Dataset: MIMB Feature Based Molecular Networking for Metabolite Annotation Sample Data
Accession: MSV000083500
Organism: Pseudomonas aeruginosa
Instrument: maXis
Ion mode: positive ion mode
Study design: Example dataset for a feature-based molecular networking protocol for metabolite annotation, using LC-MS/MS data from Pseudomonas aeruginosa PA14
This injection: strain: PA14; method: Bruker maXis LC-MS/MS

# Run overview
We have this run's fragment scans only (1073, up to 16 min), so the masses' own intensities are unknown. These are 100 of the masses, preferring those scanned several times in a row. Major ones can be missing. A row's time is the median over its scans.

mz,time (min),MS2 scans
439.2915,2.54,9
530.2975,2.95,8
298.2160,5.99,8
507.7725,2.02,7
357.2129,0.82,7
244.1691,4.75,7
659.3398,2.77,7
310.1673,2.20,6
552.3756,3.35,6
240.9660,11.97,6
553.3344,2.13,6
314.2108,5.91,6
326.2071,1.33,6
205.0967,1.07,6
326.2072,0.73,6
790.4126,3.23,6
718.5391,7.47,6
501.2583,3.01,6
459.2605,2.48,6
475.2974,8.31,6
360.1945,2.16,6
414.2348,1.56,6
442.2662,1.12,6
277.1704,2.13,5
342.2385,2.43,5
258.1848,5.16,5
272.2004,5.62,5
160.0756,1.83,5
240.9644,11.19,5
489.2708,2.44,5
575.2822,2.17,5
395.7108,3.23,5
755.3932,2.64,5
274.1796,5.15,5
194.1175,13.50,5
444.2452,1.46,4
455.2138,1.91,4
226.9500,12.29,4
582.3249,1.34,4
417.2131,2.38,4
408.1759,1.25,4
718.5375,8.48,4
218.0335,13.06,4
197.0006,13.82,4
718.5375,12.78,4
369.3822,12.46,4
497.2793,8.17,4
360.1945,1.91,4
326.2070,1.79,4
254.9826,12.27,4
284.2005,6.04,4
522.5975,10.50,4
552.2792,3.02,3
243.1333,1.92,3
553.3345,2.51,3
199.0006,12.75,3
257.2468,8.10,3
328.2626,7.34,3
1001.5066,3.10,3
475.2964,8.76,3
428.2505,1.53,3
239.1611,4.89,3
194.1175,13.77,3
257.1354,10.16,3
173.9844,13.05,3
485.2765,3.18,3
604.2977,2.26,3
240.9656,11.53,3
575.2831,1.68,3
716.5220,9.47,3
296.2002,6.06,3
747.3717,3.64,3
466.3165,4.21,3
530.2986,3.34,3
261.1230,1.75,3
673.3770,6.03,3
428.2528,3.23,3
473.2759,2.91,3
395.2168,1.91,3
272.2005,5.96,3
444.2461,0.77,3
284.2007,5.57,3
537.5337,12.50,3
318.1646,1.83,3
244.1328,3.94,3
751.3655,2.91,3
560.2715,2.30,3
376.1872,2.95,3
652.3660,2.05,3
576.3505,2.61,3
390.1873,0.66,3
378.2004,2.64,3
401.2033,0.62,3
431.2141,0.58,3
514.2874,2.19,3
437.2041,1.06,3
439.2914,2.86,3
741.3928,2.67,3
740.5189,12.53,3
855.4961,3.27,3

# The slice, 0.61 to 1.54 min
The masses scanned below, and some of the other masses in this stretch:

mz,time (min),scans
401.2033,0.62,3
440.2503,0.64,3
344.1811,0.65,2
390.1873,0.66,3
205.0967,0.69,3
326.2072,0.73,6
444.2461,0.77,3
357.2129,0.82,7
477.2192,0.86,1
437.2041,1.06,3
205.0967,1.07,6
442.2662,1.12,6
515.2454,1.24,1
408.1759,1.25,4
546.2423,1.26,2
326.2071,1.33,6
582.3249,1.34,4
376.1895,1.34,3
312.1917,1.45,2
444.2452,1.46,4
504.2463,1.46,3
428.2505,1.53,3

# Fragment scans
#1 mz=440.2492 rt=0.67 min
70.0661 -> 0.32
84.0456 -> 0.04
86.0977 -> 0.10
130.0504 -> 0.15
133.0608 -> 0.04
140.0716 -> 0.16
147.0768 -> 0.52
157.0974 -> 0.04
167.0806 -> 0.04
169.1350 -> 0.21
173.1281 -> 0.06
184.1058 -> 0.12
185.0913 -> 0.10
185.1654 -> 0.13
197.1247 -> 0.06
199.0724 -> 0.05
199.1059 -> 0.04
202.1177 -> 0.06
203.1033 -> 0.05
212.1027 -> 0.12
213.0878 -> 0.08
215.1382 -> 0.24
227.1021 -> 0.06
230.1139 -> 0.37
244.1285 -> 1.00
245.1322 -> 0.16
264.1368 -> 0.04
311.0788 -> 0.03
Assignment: C20H34N5O6+; most likely C20H33N5O6 as [M+H]+. No structure assigned. Confidence 0.93. Likely class: Polypeptides.
Possible structures for C20H33N5O6 [M+H]+ (probability):
CC(C)C(NC(=O)C1CCCN1)C(=O)N1CCCC1C(=O)NC(CCC(N)=O)C(=O)O (in silico): 0.20
not listed: 0.80
Peak assignments:
244.1285 C10H18N3O4+ (C10H16N2O2 lost)
230.1139 C9H16N3O4+
227.1021 C10H15N2O4+
215.1382 C10H19N2O3+
213.0878 C9H13N2O4+
212.1027 C9H14N3O3+
203.1033 C8H15N2O4+
202.1177 C8H16N3O3+
197.1247 C5H17N4O4+
185.1654 C10H21N2O+
185.0913 C8H13N2O3+
173.1281 C8H17N2O2+
147.0768 C5H11N2O3+
140.0716 C7H10NO2+
130.0504 C5H8NO3+
70.0661 C4H8N+

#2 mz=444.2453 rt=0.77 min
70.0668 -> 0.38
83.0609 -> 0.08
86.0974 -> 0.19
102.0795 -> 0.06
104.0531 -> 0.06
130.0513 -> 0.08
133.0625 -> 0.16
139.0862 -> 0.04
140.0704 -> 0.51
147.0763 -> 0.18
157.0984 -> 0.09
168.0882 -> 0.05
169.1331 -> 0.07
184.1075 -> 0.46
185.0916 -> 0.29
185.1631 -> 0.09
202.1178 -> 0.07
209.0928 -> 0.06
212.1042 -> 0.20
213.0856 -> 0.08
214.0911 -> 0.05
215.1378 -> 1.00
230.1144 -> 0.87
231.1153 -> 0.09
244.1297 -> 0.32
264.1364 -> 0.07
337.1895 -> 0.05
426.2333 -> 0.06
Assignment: C19H34N5O7+; most likely C19H33N5O7 as [M+H]+. No structure assigned. Confidence 0.94. Likely class: Carboxylic acids and derivatives.
Possible structures for C19H33N5O7 [M+H]+ (probability):
CC(C)C(NC(=O)C1CCCN1C(=O)C(NC(=O)C(N)CCC(N)=O)C(C)O)C(=O)O (in silico): 0.16
not listed: 0.84
Peak assignments:
426.2333 C19H32N5O6+ (H2O lost)
244.1297 C10H18N3O4+
230.1144 C9H16N3O4+
212.1042 C11H16O4+•
209.0928 C10H13N2O3+
202.1178 C8H16N3O3+
185.0916 C8H13N2O3+
184.1075 C8H14N3O2+
169.1331 C9H17N2O+
168.0882 C6H10N5O+
147.0763 C5H11N2O3+
140.0704 C7H10NO2+
139.0862 C7H11N2O+
133.0625 C7H7N3+•
86.0974 C5H12N+
83.0609 C4H7N2+

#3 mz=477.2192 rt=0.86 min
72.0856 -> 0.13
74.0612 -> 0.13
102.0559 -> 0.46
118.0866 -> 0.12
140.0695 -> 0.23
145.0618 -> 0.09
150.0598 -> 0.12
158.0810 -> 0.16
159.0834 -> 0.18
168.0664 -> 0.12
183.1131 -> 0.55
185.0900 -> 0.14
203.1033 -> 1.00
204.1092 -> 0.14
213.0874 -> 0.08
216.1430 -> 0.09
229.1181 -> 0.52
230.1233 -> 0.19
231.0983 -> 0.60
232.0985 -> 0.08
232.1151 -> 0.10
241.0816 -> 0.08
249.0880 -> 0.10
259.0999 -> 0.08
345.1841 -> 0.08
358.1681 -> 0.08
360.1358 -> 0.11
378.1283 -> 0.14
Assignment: C19H33N4O10+; most likely C19H32N4O10 as [M+H]+. No structure assigned. Confidence 0.92. Likely class: Polypeptides.
Possible structures for C19H32N4O10 [M+H]+ (probability):
CC(C)C(NC(=O)C(CCC(=O)O)NC(=O)C(CCC(=O)O)NC(=O)C(N)C(C)O)C(=O)O (in silico): 0.14
not listed: 0.86
Peak assignments:
378.1283 C17H20N3O7+
249.0880 C12H13N2O4+
241.0816 C10H13N2O5+
231.0983 C9H15N2O5+
229.1181 C10H17N2O4+
213.0874 C9H13N2O4+
203.1033 C8H15N2O4+
183.1131 C9H15N2O2+
168.0664 C8H10NO3+
158.0810 C7H12NO3+
140.0695 C5H8N4O+•
118.0866 C5H12NO2+
102.0559 C4H8NO2+

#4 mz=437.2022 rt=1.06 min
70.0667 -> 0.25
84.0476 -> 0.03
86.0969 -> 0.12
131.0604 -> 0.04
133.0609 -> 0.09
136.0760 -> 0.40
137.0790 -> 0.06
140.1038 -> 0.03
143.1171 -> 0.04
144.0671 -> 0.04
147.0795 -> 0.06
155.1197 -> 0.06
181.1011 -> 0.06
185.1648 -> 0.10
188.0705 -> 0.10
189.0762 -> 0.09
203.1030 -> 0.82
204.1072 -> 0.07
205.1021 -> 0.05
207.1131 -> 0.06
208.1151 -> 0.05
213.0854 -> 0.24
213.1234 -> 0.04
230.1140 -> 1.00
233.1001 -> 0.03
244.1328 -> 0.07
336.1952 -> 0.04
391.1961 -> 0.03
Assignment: C20H29N4O7+; most likely C20H28N4O7 as [M+H]+. No structure assigned. Confidence 0.95. Likely class: Polypeptides.
Peak assignments:
244.1328 C15H18NO2+ (C5H11N3O5 lost)
230.1140 C9H16N3O4+
207.1131 C11H15N2O2+
205.1021 C16H13+
203.1030 C8H15N2O4+
188.0705 C11H10NO2+
185.1648 C10H21N2O+
181.1011 C14H13+
136.0760 C8H10NO+
133.0609 C4H9N2O3+
86.0969 C5H12N+

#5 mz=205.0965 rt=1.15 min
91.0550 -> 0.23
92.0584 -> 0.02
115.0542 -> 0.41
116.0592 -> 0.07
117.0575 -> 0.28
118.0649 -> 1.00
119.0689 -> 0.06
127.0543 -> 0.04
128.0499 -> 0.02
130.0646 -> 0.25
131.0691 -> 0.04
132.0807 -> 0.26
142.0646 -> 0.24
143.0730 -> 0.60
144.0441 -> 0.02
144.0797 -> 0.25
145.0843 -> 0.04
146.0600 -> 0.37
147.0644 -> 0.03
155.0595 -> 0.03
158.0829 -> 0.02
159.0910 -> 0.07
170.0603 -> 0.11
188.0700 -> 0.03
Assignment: C11H12N2O2, seen as [M+H]+. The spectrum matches Tryptophan, OC(=O)C(N)Cc1c[nH]c2ccccc12 (MSI level 2). (Organoheterocyclic compounds / Indoles and derivatives).
Peak assignments:
170.0603 C11H8NO+ (H2O + NH3 lost)
159.0910 C10H11N2+ tryptophan immonium
155.0595 C10H7N2+
146.0600 C9H8NO+ (C2H5NO lost)
143.0730 C10H9N+•
142.0646 C10H8N+ (CH5NO2 lost)
132.0807 C9H10N+ (*Cc1c[nH]c2ccccc12)
130.0646 C9H8N+ indolylmethyl (quinolinium)
128.0499 C9H6N+ (C2H7NO2 lost)
127.0543 C10H7+ (CH6N2O2 lost)
118.0649 C8H8N+ (*c1c[nH]c2ccccc12)
117.0575 C8H7N+•
115.0542 C9H7+ (C2H6N2O2 lost)
91.0550 C7H7+ (C4H6N2O2 lost)

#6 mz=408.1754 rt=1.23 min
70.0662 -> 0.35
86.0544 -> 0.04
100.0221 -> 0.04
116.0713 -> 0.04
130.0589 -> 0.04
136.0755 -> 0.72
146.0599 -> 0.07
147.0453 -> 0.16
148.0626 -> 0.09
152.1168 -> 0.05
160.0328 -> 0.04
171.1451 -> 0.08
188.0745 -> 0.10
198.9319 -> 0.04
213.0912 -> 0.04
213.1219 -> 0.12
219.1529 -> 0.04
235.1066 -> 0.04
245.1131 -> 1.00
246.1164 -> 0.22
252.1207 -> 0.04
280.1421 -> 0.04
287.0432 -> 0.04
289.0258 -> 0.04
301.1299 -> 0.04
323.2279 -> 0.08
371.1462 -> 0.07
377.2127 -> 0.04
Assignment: C19H26N3O7+; most likely C19H25N3O7 as [M+H]+. No structure assigned. Confidence 0.92.
Possible structures for C19H25N3O7 [M+H]+ (probability):
Tyr-Pro-Glu, NC(Cc1ccc(O)cc1)C(=O)N1CCCC1C(=O)NC(CCC(=O)O)C(=O)O: 0.21
Tyr-Glu-Pro, NC(Cc1ccc(O)cc1)C(=O)NC(CCC(=O)O)C(=O)N1CCCC1C(=O)O: 0.08
COC(=O)CC(NC(=O)C1CCCN1C(=O)C(N)Cc1ccc(O)cc1)C(=O)O (in silico): 0.03
not listed: 0.68
Peak assignments:
245.1131 C10H17N2O5+ (C9H9NO2 lost)
235.1066 C12H15N2O3+ (C7H11NO4 lost)
213.0912 C14H13O2+ (C5H13N3O5 lost)
146.0599 C9H8NO+
136.0755 C8H10NO+

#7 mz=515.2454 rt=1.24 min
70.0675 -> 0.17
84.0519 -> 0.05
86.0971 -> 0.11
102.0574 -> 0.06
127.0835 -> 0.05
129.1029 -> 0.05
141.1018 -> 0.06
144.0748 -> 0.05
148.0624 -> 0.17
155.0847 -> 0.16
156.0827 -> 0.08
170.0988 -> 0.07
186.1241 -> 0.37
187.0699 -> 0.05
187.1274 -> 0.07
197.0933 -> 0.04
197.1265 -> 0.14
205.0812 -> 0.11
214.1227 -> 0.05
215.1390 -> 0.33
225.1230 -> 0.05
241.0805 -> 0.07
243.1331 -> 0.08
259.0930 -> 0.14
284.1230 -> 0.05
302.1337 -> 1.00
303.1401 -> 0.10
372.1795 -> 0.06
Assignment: C21H35N6O9+; most likely C21H34N6O9 as [M+H]+. No structure assigned. Confidence 0.95.
Possible structures for C21H34N6O9 [M+H]+ (probability):
CC(C)C(NC(=O)C(N)CC(N)=O)C(=O)N1CCCC1C(=O)NCC(=O)NC(CCC(=O)O)C(=O)O (in silico): 0.13
not listed: 0.87
Peak assignments:
302.1337 C12H20N3O6+
243.1331 C11H19N2O4+
225.1230 C11H17N2O3+
215.1390 C10H19N2O3+
214.1227 C14H16NO+
205.0812 C7H13N2O5+
197.1265 C8H15N5O+•
186.1241 C8H16N3O2+
155.0847 C12H11+
148.0624 C6H6N5+
141.1018 C7H13N2O+
129.1029 C6H13N2O+
86.0971 C5H12N+

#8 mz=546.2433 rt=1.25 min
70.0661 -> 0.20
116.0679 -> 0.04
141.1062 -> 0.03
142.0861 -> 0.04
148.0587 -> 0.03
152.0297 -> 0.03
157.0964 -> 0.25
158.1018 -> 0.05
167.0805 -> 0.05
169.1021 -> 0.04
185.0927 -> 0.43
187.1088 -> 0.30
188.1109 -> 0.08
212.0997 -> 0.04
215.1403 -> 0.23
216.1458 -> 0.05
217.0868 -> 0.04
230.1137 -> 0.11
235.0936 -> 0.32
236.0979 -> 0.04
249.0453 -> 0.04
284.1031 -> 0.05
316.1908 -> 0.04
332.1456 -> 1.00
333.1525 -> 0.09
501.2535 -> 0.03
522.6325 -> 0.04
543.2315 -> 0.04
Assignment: C22H36N5O11+; most likely C22H35N5O11 as [M+H]+. No structure assigned. Confidence 0.94.
Possible structures for C22H35N5O11 [M+H]+ (probability):
CC(C)C(NC(=O)C(N)CC(=O)O)C(=O)N1CCCC1C(=O)NC(CO)C(=O)NC(CCC(=O)O)C(=O)O (in silico): 0.22
not listed: 0.78
Peak assignments:
332.1456 C13H22N3O7+
284.1031 C15H14N3O3+
235.0936 C8H15N2O6+
230.1137 C9H16N3O4+
185.0927 C8H13N2O3+
157.0964 C7H13N2O2+
70.0661 C4H8N+

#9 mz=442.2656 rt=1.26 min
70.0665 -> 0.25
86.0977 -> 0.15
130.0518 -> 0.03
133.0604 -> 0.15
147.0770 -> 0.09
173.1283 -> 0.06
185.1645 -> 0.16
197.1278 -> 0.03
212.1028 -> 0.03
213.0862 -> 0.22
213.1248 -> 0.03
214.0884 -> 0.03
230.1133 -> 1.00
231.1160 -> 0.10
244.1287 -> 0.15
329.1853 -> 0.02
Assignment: C20H36N5O6+; most likely C20H35N5O6 as [M+H]+. No structure assigned. Confidence 0.96.
Possible structures for C20H35N5O6 [M+H]+ (probability):
CC(C)CC(N)C(=O)NC(C(=O)N1CCCC1C(=O)NC(CC(N)=O)C(=O)O)C(C)C (in silico): 0.07
CCC(C)C(N)C(=O)NC(C(=O)N1CCCC1C(=O)NC(CC(N)=O)C(=O)O)C(C)C (in silico): 0.04
not listed: 0.89
Peak assignments:
244.1287 C10H18N3O4+ (C10H18N2O2 lost)
230.1133 C9H16N3O4+
213.0862 C9H13N2O4+
185.1645 C10H21N2O+
173.1283 C8H17N2O2+
147.0770 C5H11N2O3+
133.0604 C4H9N2O3+

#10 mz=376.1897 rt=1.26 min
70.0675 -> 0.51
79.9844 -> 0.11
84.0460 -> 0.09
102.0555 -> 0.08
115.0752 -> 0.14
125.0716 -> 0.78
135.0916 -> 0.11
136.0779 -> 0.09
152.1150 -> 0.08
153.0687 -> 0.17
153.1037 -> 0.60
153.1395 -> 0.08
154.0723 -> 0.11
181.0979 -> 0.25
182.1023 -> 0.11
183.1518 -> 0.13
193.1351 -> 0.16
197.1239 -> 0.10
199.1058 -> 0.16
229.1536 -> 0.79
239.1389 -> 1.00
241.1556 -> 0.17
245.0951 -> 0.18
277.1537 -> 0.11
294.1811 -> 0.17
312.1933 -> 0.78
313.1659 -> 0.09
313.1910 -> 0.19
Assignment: C16H30N3O5S+; most likely C16H29N3O5S as [M+H]+. No structure assigned. Confidence 0.93.
Peak assignments:
312.1933 C15H26N3O4+ (CH4OS lost)
294.1811 C15H24N3O3+
277.1537 C15H21N2O3+
245.0951 C10H17N2O3S+ (C6H13NO2 lost)
241.1556 C12H21N2O3+ (C4H9NO2S lost)
239.1389 C12H19N2O3+ (C4H11NO2S lost)
229.1536 C11H21N2O3+ (C5H9NO2S lost)
181.0979 C9H13N2O2+ (C7H17NO3S lost)
153.1395 C9H17N2+
153.0687 C4H13N2O2S+
135.0916 C8H11N2+
125.0716 C6H9N2O+
115.0752 C6H11O2+
102.0555 C4H8NO2+

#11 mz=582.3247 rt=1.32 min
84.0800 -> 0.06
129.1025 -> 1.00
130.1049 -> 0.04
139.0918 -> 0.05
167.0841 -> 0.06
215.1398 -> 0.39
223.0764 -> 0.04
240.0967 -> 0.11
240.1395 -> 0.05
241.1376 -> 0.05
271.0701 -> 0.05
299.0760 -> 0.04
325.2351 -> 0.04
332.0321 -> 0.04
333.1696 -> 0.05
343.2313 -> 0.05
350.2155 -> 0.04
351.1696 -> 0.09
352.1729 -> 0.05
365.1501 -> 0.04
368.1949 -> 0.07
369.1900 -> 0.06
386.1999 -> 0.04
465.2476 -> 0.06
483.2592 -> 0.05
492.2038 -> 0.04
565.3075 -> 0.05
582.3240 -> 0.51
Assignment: C26H44N7O8+; most likely C26H43N7O8 as [M+H]+. No structure assigned. Confidence 0.92.
Peak assignments:
582.3240 precursor
369.1900 C19H29O7+
350.2155 C12H28N7O5+
343.2313 C11H31N6O6+
333.1696 C19H25O5+
325.2351 C15H29N6O2+
215.1398 C10H19N2O3+
129.1025 C6H13N2O+
84.0800 C5H10N+

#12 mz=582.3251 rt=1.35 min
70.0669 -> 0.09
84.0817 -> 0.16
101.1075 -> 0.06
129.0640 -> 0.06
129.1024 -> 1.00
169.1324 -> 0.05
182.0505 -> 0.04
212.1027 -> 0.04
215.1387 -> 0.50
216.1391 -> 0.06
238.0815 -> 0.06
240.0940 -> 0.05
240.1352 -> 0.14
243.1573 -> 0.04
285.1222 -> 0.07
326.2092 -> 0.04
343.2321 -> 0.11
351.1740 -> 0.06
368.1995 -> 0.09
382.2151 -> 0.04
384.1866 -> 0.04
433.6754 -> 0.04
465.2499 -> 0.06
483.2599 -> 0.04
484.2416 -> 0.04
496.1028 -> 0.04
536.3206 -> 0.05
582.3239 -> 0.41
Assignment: C26H44N7O8+; most likely C26H43N7O8 as [M+H]+. No structure assigned. Confidence 0.93.
Possible structures for C26H43N7O8 [M+H]+ (probability):
CC(C)C(NC(=O)C1CCCN1C(=O)C(CCCCN)NC(=O)C(CCC(N)=O)NC(=O)C1CCC(=O)N1)C(=O)O (in silico): 0.17
not listed: 0.83
Peak assignments:
582.3239 precursor
536.3206 C25H42N7O6+ (CH2O2 lost)
343.2321 C14H29N7O3+•
243.1573 C9H19N6O2+
240.1352 C11H18N3O3+
240.0940 C5H14N5O6+
238.0815 C10H12N3O4+
216.1391 C14H18NO+
215.1387 C10H19N2O3+
212.1027 C9H14N3O3+
129.1024 C6H13N2O+
101.1075 C5H13N2+
84.0817 C5H10N+

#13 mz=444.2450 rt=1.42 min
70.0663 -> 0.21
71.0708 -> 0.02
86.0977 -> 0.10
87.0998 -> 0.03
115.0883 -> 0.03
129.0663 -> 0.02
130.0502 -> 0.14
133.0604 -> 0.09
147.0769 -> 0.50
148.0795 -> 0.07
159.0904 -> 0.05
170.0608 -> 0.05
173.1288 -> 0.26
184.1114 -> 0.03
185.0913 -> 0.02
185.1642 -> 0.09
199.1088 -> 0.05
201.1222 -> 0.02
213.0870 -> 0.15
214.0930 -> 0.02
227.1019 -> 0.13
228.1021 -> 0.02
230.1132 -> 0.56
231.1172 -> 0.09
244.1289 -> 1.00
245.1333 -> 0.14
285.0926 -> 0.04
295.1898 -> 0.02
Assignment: C19H34N5O7+; most likely C19H33N5O7 as [M+H]+. No structure assigned. Confidence 0.93.
Possible structures for C19H33N5O7 [M+H]+ (probability):
CCC(C)C(NC(=O)C(N)CO)C(=O)N1CCCC1C(=O)NC(CCC(N)=O)C(=O)O (in silico): 0.09
CC(C)CC(NC(=O)C(N)CO)C(=O)N1CCCC1C(=O)NC(CCC(N)=O)C(=O)O (in silico): 0.06
not listed: 0.85
Peak assignments:
244.1289 C10H18N3O4+
230.1132 C9H16N3O4+
227.1019 C10H15N2O4+
213.0870 C9H13N2O4+
185.1642 C10H21N2O+
173.1288 C8H17N2O2+
170.0608 C11H8NO+
147.0769 C5H11N2O3+
133.0604 C4H9N2O3+
130.0502 C5H8NO3+

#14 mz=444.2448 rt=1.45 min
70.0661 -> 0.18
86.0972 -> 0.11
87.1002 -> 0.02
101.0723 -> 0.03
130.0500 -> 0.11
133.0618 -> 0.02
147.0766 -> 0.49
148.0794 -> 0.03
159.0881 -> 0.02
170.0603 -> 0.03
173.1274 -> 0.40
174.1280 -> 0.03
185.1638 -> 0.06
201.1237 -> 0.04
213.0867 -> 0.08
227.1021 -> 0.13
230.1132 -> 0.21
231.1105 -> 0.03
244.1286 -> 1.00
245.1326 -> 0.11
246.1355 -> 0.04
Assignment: C19H34N5O7+; most likely C19H33N5O7 as [M+H]+. No structure assigned. Confidence 0.98.
Possible structures for C19H33N5O7 [M+H]+ (probability):
CCC(C)C(NC(=O)C(N)CO)C(=O)N1CCCC1C(=O)NC(CCC(N)=O)C(=O)O (in silico): 0.13
CC(C)CC(NC(=O)C(N)CO)C(=O)N1CCCC1C(=O)NC(CCC(N)=O)C(=O)O (in silico): 0.06
not listed: 0.81
Peak assignments:
244.1286 C10H18N3O4+
230.1132 C9H16N3O4+
227.1021 C10H15N2O4+
213.0867 C9H13N2O4+
147.0766 C5H11N2O3+
130.0500 C5H8NO3+
86.0972 C5H12N+

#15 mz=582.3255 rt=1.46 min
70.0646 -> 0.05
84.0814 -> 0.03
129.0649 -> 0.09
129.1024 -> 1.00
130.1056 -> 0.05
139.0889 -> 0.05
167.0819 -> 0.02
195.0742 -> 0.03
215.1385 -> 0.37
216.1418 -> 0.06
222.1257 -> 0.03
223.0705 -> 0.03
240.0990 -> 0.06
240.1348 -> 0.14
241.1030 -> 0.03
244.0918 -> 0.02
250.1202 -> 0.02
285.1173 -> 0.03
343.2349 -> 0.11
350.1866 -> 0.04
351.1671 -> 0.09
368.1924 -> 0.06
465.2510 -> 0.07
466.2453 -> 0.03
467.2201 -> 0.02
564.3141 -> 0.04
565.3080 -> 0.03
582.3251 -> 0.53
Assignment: C26H44N7O8+; most likely C26H43N7O8 as [M+H]+. No structure assigned. Confidence 0.96.
Peak assignments:
582.3251 precursor
368.1924 C16H26N5O5+
351.1671 C16H23N4O5+
343.2349 C16H31N4O4+
240.1348 C11H18N3O3+
215.1385 C10H19N2O3+
129.1024 C6H13N2O+
70.0646 C4H8N+

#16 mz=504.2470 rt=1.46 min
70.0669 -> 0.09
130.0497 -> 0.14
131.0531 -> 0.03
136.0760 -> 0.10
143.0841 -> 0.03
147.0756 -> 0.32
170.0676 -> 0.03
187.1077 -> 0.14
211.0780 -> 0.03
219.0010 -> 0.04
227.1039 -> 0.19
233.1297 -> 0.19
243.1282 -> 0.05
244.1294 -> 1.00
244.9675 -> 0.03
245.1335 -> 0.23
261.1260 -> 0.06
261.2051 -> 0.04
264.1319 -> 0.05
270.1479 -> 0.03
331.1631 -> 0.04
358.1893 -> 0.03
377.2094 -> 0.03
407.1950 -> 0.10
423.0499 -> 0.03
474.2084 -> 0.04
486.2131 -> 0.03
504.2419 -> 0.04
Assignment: C24H34N5O7+; most likely C24H33N5O7 as [M+H]+. No structure assigned. Confidence 0.94. Likely class: Polypeptides.
Possible structures for C24H33N5O7 [M+H]+ (probability):
NC(=O)CCC(NC(=O)C1CCCN1C(=O)C(Cc1ccc(O)cc1)NC(=O)C1CCCN1)C(=O)O (in silico): 0.22
not listed: 0.78
Peak assignments:
504.2419 precursor
261.2051 C14H29O4+
244.1294 C10H18N3O4+
187.1077 C8H15N2O3+
147.0756 C5H11N2O3+
136.0760 C8H10NO+
130.0497 C5H8NO3+

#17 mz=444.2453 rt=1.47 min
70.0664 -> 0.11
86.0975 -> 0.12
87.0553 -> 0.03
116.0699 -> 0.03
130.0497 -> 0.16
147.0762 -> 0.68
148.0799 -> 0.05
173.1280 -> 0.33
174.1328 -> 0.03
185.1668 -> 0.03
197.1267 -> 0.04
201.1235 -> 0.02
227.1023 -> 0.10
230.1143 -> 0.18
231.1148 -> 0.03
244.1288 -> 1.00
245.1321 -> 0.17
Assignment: C19H34N5O7+; most likely C19H33N5O7 as [M+H]+. No structure assigned. Confidence 0.99.
Possible structures for C19H33N5O7 [M+H]+ (probability):
CCC(C)C(NC(=O)C(N)CO)C(=O)N1CCCC1C(=O)NC(CCC(N)=O)C(=O)O (in silico): 0.13
CC(C)CC(NC(=O)C(N)CO)C(=O)N1CCCC1C(=O)NC(CCC(N)=O)C(=O)O (in silico): 0.06
not listed: 0.81
Peak assignments:
244.1288 C10H18N3O4+
230.1143 C9H16N3O4+
227.1023 C10H15N2O4+
173.1280 C8H17N2O2+
147.0762 C5H11N2O3+
130.0497 C5H8NO3+

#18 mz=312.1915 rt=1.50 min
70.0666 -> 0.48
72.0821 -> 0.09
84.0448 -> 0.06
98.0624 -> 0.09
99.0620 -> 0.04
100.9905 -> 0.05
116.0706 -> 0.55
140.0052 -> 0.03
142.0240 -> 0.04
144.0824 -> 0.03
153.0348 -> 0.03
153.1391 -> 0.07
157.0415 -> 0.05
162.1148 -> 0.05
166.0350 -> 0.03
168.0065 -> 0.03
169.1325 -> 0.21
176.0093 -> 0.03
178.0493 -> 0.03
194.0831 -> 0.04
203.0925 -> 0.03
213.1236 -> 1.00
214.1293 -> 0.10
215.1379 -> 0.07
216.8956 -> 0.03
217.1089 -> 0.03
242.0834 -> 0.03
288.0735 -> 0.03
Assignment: [M+H]+ of C15H25N3O4; probably Val-pro-pro, CC(C)C(N)C(=O)N1CCCC1C(=O)N1CCCC1C(=O)O or a near isomer. Confidence 0.78. Likely class: Polypeptides. A better scan would help confirm this.
Peak assignments:
213.1236 C10H17N2O3+ (C5H9NO lost)
153.1391 C9H17N2+ (C6H9NO4 lost)
116.0706 C5H10NO2+ (C10H16N2O2 lost)
84.0448 C4H6NO+

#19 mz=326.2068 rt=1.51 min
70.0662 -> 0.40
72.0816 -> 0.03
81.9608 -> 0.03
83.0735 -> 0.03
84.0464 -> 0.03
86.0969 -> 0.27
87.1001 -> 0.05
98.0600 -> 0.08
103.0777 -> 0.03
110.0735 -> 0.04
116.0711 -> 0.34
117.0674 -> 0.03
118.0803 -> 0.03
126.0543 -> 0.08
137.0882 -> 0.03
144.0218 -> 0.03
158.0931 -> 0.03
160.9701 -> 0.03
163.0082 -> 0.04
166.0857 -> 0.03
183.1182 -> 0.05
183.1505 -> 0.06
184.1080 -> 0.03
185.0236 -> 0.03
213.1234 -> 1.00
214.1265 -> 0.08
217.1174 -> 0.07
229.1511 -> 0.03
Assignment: Tentatively Ile-Pro-Pro, CCC(C)C(N)C(=O)N1CCCC1C(=O)N1CCCC1C(=O)O or a related isomer (C16H27N3O4, [M+H]+). Confidence 0.52. Likely class: Polypeptides.
Possible structures for C16H27N3O4 [M+H]+ (probability):
Ile-Pro-Pro, CCC(C)C(N)C(=O)N1CCCC1C(=O)N1CCCC1C(=O)O: 0.34
Leu-Pro-Pro, CC(C)CC(N)C(=O)N1CCCC1C(=O)N1CCCC1C(=O)O: 0.30
not listed: 0.36
Peak assignments:
217.1174 C9H17N2O4+ (C7H11N lost)
213.1234 C10H17N2O3+ (C6H11NO lost)
126.0543 C6H8NO2+
116.0711 C5H10NO2+
98.0600 C5H8NO+
86.0969 C5H12N+

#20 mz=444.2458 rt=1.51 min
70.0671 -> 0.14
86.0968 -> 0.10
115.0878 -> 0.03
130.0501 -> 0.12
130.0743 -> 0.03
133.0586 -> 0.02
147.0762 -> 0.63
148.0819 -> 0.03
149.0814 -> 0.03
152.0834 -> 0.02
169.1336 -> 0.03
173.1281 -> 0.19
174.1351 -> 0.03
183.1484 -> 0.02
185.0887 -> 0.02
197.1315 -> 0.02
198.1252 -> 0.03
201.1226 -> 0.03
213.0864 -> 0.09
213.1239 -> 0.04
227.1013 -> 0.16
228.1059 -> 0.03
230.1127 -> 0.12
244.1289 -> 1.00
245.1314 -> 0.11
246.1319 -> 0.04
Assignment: C19H34N5O7+; most likely C19H33N5O7 as [M+H]+. No structure assigned. Confidence 0.97.
Possible structures for C19H33N5O7 [M+H]+ (probability):
CCC(C)C(NC(=O)C(N)CO)C(=O)N1CCCC1C(=O)NC(CCC(N)=O)C(=O)O (in silico): 0.13
CC(C)CC(NC(=O)C(N)CO)C(=O)N1CCCC1C(=O)NC(CCC(N)=O)C(=O)O (in silico): 0.06
not listed: 0.81
Peak assignments:
244.1289 C10H18N3O4+
230.1127 C9H16N3O4+
227.1013 C8H13N5O3+•
213.0864 C9H13N2O4+
173.1281 C8H17N2O2+
147.0762 C5H11N2O3+
130.0501 C5H8NO3+
86.0968 C5H12N+

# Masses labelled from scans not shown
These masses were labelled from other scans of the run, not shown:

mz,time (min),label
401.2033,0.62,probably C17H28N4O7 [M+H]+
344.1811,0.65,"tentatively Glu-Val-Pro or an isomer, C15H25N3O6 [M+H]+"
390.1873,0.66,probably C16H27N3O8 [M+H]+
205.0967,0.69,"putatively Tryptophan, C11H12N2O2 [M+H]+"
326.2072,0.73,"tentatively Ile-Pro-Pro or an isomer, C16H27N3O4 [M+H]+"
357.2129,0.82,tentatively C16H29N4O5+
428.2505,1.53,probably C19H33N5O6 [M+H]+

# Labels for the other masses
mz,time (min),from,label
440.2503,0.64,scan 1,probably C20H33N5O6 [M+H]+
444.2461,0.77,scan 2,probably C19H33N5O7 [M+H]+
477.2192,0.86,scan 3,probably C19H32N4O10 [M+H]+
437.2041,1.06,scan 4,probably C20H28N4O7 [M+H]+
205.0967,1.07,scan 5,"putatively Tryptophan, C11H12N2O2 [M+H]+"
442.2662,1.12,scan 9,probably C20H35N5O6 [M+H]+
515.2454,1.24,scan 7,probably C21H34N6O9 [M+H]+
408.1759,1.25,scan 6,probably C19H25N3O7 [M+H]+
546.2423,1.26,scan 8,probably C22H35N5O11 [M+H]+
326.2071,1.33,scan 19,"tentatively Ile-Pro-Pro or an isomer, C16H27N3O4 [M+H]+"
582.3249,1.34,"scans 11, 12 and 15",probably C26H43N7O8 [M+H]+
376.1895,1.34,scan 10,probably C16H29N3O5S [M+H]+
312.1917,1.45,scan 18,"likely Val-pro-pro or an isomer, C15H25N3O4 [M+H]+"
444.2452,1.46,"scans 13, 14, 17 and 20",probably C19H33N5O7 [M+H]+
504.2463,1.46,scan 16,probably C24H33N5O7 [M+H]+